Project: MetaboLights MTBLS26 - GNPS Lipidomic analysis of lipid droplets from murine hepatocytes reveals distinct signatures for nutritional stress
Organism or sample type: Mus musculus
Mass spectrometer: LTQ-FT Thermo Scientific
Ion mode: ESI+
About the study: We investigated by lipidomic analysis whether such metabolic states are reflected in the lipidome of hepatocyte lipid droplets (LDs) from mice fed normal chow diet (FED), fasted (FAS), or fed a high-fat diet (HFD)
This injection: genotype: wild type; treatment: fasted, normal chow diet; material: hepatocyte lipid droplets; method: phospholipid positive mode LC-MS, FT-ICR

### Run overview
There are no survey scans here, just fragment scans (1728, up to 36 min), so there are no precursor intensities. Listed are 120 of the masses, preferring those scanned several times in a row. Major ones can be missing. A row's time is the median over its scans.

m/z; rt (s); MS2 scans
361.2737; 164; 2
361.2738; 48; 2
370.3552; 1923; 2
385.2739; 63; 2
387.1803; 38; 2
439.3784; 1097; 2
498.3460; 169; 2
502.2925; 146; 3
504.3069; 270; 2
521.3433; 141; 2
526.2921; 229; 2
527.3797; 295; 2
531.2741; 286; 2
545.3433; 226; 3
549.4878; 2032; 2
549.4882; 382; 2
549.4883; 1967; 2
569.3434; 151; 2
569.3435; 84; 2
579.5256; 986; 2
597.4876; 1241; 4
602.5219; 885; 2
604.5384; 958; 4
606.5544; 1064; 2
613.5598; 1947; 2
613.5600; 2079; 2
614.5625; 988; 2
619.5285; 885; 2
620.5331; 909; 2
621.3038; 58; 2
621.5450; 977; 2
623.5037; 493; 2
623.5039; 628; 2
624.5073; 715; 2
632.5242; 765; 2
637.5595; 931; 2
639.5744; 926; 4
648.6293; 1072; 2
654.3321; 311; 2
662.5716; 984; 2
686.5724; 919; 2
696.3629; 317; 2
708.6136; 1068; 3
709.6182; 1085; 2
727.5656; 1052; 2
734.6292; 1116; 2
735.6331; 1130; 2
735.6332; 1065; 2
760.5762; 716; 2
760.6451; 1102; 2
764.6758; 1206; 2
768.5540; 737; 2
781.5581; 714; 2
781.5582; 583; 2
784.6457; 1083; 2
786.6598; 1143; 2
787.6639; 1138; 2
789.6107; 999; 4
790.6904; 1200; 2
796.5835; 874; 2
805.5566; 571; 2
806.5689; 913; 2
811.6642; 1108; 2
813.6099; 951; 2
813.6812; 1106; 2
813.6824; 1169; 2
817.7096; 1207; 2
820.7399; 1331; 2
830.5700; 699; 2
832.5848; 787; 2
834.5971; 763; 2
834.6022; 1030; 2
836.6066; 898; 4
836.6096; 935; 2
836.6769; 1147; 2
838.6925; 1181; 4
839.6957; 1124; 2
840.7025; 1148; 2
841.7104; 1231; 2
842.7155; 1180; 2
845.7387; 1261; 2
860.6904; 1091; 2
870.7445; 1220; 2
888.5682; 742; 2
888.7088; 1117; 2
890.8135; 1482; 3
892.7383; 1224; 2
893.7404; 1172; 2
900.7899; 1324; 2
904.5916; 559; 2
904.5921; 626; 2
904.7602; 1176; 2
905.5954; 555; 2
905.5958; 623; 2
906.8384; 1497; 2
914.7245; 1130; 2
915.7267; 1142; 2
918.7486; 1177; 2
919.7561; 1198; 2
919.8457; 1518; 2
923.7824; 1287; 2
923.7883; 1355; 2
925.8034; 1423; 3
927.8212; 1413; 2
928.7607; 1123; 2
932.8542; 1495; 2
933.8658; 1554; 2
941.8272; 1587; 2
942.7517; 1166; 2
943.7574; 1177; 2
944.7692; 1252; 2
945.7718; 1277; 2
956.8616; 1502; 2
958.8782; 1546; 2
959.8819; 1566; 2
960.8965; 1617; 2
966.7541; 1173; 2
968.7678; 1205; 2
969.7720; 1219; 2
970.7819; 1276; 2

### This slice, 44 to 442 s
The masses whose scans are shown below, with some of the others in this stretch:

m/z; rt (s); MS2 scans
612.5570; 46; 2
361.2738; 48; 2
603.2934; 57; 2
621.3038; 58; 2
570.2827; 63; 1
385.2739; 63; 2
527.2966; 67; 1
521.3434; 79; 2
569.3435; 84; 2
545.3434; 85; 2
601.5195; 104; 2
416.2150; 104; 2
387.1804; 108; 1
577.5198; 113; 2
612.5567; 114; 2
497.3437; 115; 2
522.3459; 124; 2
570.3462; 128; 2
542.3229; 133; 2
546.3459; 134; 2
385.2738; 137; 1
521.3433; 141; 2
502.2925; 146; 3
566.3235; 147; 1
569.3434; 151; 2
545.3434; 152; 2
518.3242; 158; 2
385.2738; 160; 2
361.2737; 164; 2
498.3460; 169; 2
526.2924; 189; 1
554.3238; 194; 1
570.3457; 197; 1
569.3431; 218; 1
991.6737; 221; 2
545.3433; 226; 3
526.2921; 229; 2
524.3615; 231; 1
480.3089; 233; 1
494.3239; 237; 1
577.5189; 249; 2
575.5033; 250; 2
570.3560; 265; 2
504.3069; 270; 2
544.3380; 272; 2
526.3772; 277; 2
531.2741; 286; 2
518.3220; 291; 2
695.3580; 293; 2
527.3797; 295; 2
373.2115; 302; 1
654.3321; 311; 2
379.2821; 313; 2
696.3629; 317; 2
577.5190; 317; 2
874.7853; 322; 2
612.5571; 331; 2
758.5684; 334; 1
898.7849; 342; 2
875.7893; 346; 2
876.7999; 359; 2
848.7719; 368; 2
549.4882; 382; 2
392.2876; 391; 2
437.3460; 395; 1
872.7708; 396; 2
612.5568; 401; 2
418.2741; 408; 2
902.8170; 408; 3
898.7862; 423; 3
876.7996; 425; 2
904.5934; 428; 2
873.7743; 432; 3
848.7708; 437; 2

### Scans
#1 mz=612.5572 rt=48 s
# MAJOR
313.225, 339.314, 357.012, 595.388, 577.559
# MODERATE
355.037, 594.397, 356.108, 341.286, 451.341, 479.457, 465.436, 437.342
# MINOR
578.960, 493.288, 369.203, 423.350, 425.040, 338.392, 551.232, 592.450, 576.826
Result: Tentative composition C37H74NO5+. Some main peaks are unassigned, so the spectrum may be mixed.

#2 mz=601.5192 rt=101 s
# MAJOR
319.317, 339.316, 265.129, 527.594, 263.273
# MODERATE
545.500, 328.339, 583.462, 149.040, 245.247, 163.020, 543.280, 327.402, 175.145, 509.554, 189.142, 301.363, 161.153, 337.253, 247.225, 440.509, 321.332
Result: Tentative composition C39H69O4+. A better scan would help confirm this. Some main peaks are unassigned, so the spectrum may be mixed.

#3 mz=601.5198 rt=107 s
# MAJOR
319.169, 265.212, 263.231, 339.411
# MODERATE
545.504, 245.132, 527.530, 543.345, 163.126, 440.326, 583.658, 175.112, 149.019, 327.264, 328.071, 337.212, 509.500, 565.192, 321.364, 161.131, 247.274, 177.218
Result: Tentative composition C39H69O4+. Some main peaks are unassigned, so the spectrum may be mixed.

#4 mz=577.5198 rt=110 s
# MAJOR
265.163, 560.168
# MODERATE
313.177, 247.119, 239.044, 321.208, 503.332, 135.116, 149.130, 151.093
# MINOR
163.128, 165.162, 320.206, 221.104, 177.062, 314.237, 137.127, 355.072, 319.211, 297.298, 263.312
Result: Tentative composition C37H69O4+. Some main peaks are unassigned, so the spectrum may be mixed.

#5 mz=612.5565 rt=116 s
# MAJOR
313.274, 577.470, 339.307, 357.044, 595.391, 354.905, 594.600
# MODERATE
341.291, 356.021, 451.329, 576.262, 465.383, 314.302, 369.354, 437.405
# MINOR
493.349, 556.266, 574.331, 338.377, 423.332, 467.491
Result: Tentative composition C37H74NO5+. Some main peaks are unassigned, so the spectrum may be mixed.

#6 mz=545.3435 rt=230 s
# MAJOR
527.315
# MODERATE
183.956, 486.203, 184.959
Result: Tentative composition C28H51NO7P+. The selected precursor is its M+1 isotope peak. Confidence 0.56.

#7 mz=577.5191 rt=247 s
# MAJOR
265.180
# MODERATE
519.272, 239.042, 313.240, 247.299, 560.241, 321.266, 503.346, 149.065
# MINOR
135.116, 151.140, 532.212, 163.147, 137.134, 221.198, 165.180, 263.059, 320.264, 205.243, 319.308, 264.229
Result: Tentative composition C37H69O4+.

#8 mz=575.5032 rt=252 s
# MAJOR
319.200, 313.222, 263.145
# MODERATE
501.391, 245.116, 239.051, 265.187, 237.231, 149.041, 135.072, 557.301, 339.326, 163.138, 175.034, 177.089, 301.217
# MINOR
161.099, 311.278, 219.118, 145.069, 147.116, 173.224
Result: Tentative composition C37H67O4+. Some main peaks are unassigned, so the spectrum may be mixed.

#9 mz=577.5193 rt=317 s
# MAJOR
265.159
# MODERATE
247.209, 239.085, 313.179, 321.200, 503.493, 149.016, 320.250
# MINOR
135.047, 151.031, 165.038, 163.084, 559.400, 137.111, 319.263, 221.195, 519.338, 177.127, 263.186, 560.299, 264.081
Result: Tentative composition C37H69O4+.

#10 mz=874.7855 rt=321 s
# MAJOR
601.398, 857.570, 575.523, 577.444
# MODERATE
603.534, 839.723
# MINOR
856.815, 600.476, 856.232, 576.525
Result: Tentative composition C55H104NO6+. Some main peaks are unassigned, so the spectrum may be mixed.

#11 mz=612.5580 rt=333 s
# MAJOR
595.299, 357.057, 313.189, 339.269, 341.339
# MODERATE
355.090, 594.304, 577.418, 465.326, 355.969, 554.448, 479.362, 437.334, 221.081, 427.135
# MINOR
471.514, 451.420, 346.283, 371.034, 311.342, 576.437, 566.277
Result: Tentative composition C37H74NO5+. A better scan would help confirm this. Some main peaks are unassigned, so the spectrum may be mixed.

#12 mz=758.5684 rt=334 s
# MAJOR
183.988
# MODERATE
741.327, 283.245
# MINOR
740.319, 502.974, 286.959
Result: Tentative composition C42H81NO8P+.

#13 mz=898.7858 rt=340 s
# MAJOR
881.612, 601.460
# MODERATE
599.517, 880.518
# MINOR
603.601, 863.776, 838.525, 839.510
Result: Tentative composition C57H104NO6+. Some main peaks are unassigned, so the spectrum may be mixed.

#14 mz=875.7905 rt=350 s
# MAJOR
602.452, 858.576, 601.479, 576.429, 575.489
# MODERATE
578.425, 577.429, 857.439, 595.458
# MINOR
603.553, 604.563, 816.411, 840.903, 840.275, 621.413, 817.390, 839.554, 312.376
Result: Tentative composition C55H104NO6+. The selected precursor is its M+1 isotope peak.

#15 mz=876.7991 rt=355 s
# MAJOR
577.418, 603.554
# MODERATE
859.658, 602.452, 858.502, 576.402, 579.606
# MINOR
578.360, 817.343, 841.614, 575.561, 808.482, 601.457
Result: Tentative composition C55H106NO6+. A better scan would help confirm this. Some main peaks are unassigned, so the spectrum may be mixed.

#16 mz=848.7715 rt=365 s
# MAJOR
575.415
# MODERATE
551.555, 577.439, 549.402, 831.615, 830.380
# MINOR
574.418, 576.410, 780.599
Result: Tentative composition C53H102NO6+. A better scan would help confirm this. Some main peaks are unassigned, so the spectrum may be mixed.

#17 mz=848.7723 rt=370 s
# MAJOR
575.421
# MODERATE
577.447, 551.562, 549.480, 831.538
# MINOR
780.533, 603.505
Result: Tentative composition C53H102NO6+. Some main peaks are unassigned, so the spectrum may be mixed.

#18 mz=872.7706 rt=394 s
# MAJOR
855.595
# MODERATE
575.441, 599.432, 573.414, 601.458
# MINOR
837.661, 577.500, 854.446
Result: Tentative composition C55H102NO6+. Some main peaks are unassigned, so the spectrum may be mixed.

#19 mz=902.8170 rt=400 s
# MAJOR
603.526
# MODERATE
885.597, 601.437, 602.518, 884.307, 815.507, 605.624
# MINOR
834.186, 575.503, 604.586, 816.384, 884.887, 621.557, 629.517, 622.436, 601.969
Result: Composition C57H108NO6+; not identified further. Confidence 1.00. Class: Glycerolipids.
Peak formulas, by exact mass:
  m/z 605.624 C41H81O2+
  m/z 602.518 C38H68NO4+
  m/z 575.503 C37H67O4+

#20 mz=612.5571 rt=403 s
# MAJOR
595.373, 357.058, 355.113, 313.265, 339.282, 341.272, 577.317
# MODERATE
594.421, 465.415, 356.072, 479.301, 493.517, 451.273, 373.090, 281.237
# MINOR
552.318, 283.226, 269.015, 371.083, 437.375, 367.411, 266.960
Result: Tentative composition C37H74NO5+. Some main peaks are unassigned, so the spectrum may be mixed.

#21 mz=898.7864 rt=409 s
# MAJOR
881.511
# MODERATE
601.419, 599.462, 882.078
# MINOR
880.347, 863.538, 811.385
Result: Tentative composition C57H104NO6+. A better scan would help confirm this. Some main peaks are unassigned, so the spectrum may be mixed.

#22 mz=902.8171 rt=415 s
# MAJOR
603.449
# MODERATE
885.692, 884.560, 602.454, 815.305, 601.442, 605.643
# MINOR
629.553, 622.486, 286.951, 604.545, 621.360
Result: Tentative composition C57H108NO6+. Some main peaks are unassigned, so the spectrum may be mixed.

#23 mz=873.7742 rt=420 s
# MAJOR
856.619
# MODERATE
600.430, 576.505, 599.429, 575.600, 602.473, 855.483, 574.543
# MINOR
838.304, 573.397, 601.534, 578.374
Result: Tentative composition C55H102NO6+. The selected precursor is its M+1 isotope peak.

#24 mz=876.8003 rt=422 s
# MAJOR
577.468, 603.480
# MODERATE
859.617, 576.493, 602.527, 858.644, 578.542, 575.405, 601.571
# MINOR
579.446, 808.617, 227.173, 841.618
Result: Tentative composition C55H106NO6+. Some main peaks are unassigned, so the spectrum may be mixed.

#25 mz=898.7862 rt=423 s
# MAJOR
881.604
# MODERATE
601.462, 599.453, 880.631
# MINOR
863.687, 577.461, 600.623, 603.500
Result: Tentative composition C57H104NO6+. A better scan would help confirm this. Some main peaks are unassigned, so the spectrum may be mixed.

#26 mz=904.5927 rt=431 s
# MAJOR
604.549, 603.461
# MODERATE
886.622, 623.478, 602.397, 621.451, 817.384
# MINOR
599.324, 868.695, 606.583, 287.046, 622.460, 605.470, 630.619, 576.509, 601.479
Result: Tentative composition C47H87NO13P+. Confidence 0.57.
Peak formulas, by exact mass:
  m/z 630.619 C42H80NO2+
  m/z 622.460 C36H65NO5P+
  m/z 606.583 C39H76NO3+
  m/z 605.470 C37H66O4P+
  m/z 604.549 C35H74NO6+
  m/z 603.461 C37H63O6+
  m/z 602.397 C28H61NO10P+
  m/z 599.324 C27H52O12P+
  m/z 576.509 C33H71NO4P+
  m/z 287.046 C15H12O4P+

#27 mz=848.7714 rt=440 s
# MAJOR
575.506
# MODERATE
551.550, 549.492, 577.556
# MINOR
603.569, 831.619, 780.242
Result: Ion C53H102NO6+, likely [M+NH4]+ of C53H98O6; structure open. Confidence 1.00. Class: Glycerolipids.
Peak formulas, by exact mass:
  m/z 603.569 C40H75O3+
  m/z 577.556 C38H73O3+
  m/z 575.506 C37H67O4+
  m/z 549.492 C35H65O4+

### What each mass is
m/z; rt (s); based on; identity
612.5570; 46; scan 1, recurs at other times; tentatively C37H74NO5+ (the spectrum may be mixed) (perhaps background, or a peak's tail)
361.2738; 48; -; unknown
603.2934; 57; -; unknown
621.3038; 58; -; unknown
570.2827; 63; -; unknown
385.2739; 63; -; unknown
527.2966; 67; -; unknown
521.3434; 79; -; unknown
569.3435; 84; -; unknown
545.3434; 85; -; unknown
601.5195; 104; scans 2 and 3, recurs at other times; tentatively C39H69O4+ (the spectrum may be mixed) (perhaps background, or a peak's tail)
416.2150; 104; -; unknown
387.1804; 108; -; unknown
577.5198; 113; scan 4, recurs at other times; tentatively C37H69O4+ (the spectrum may be mixed) (perhaps background, or a peak's tail)
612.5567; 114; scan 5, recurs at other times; tentatively C37H74NO5+ (the spectrum may be mixed) (perhaps background, or a peak's tail)
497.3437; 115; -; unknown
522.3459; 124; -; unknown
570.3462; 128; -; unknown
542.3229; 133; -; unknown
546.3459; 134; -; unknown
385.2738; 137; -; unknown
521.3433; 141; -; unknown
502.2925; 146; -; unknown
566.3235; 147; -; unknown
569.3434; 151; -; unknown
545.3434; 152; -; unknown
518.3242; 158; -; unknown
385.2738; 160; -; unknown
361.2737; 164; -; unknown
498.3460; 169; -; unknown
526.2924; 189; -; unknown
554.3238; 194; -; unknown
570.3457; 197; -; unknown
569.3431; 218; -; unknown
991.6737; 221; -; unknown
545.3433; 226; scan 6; perhaps an isotope peak of C28H51NO7P+
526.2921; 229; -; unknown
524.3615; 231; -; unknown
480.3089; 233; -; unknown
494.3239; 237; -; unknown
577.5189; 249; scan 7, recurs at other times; tentatively C37H69O4+ (perhaps background, or a peak's tail)
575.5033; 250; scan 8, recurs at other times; tentatively C37H67O4+ (the spectrum may be mixed) (perhaps background, or a peak's tail)
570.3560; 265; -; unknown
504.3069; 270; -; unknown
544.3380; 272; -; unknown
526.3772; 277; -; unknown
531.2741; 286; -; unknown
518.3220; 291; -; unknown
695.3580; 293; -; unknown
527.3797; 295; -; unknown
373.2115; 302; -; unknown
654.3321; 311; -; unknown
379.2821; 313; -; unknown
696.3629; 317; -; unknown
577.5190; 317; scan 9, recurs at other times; tentatively C37H69O4+ (perhaps background, or a peak's tail)
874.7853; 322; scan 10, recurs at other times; tentatively C55H104NO6+ (the spectrum may be mixed) (perhaps background, or a peak's tail)
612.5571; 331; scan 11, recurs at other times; tentatively C37H74NO5+ (the spectrum may be mixed) (perhaps background, or a peak's tail)
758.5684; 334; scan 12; tentatively C42H81NO8P+
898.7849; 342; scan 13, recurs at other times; tentatively C57H104NO6+ (the spectrum may be mixed) (perhaps background, or a peak's tail)
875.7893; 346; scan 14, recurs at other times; perhaps an isotope peak of C55H104NO6+ (perhaps background, or a peak's tail)
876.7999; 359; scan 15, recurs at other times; tentatively C55H106NO6+ (the spectrum may be mixed) (perhaps background, or a peak's tail)
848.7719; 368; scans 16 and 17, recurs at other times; tentatively C53H102NO6+ (the spectrum may be mixed) (perhaps background, or a peak's tail)
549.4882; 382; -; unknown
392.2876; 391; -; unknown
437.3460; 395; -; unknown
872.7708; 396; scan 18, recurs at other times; tentatively C55H102NO6+ (the spectrum may be mixed) (perhaps background, or a peak's tail)
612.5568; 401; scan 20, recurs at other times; tentatively C37H74NO5+ (the spectrum may be mixed) (perhaps background, or a peak's tail)
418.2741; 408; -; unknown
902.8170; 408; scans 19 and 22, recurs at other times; C57H108NO6+ (perhaps background, or a peak's tail)
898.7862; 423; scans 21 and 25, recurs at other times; tentatively C57H104NO6+ (the spectrum may be mixed) (perhaps background, or a peak's tail)
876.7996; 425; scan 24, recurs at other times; tentatively C55H106NO6+ (the spectrum may be mixed) (perhaps background, or a peak's tail)
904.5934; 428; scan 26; tentatively C47H87NO13P+
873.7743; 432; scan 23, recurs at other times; perhaps an isotope peak of C55H102NO6+ (perhaps background, or a peak's tail)
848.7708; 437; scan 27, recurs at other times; probably C53H98O6 [M+NH4]+ (perhaps background, or a peak's tail)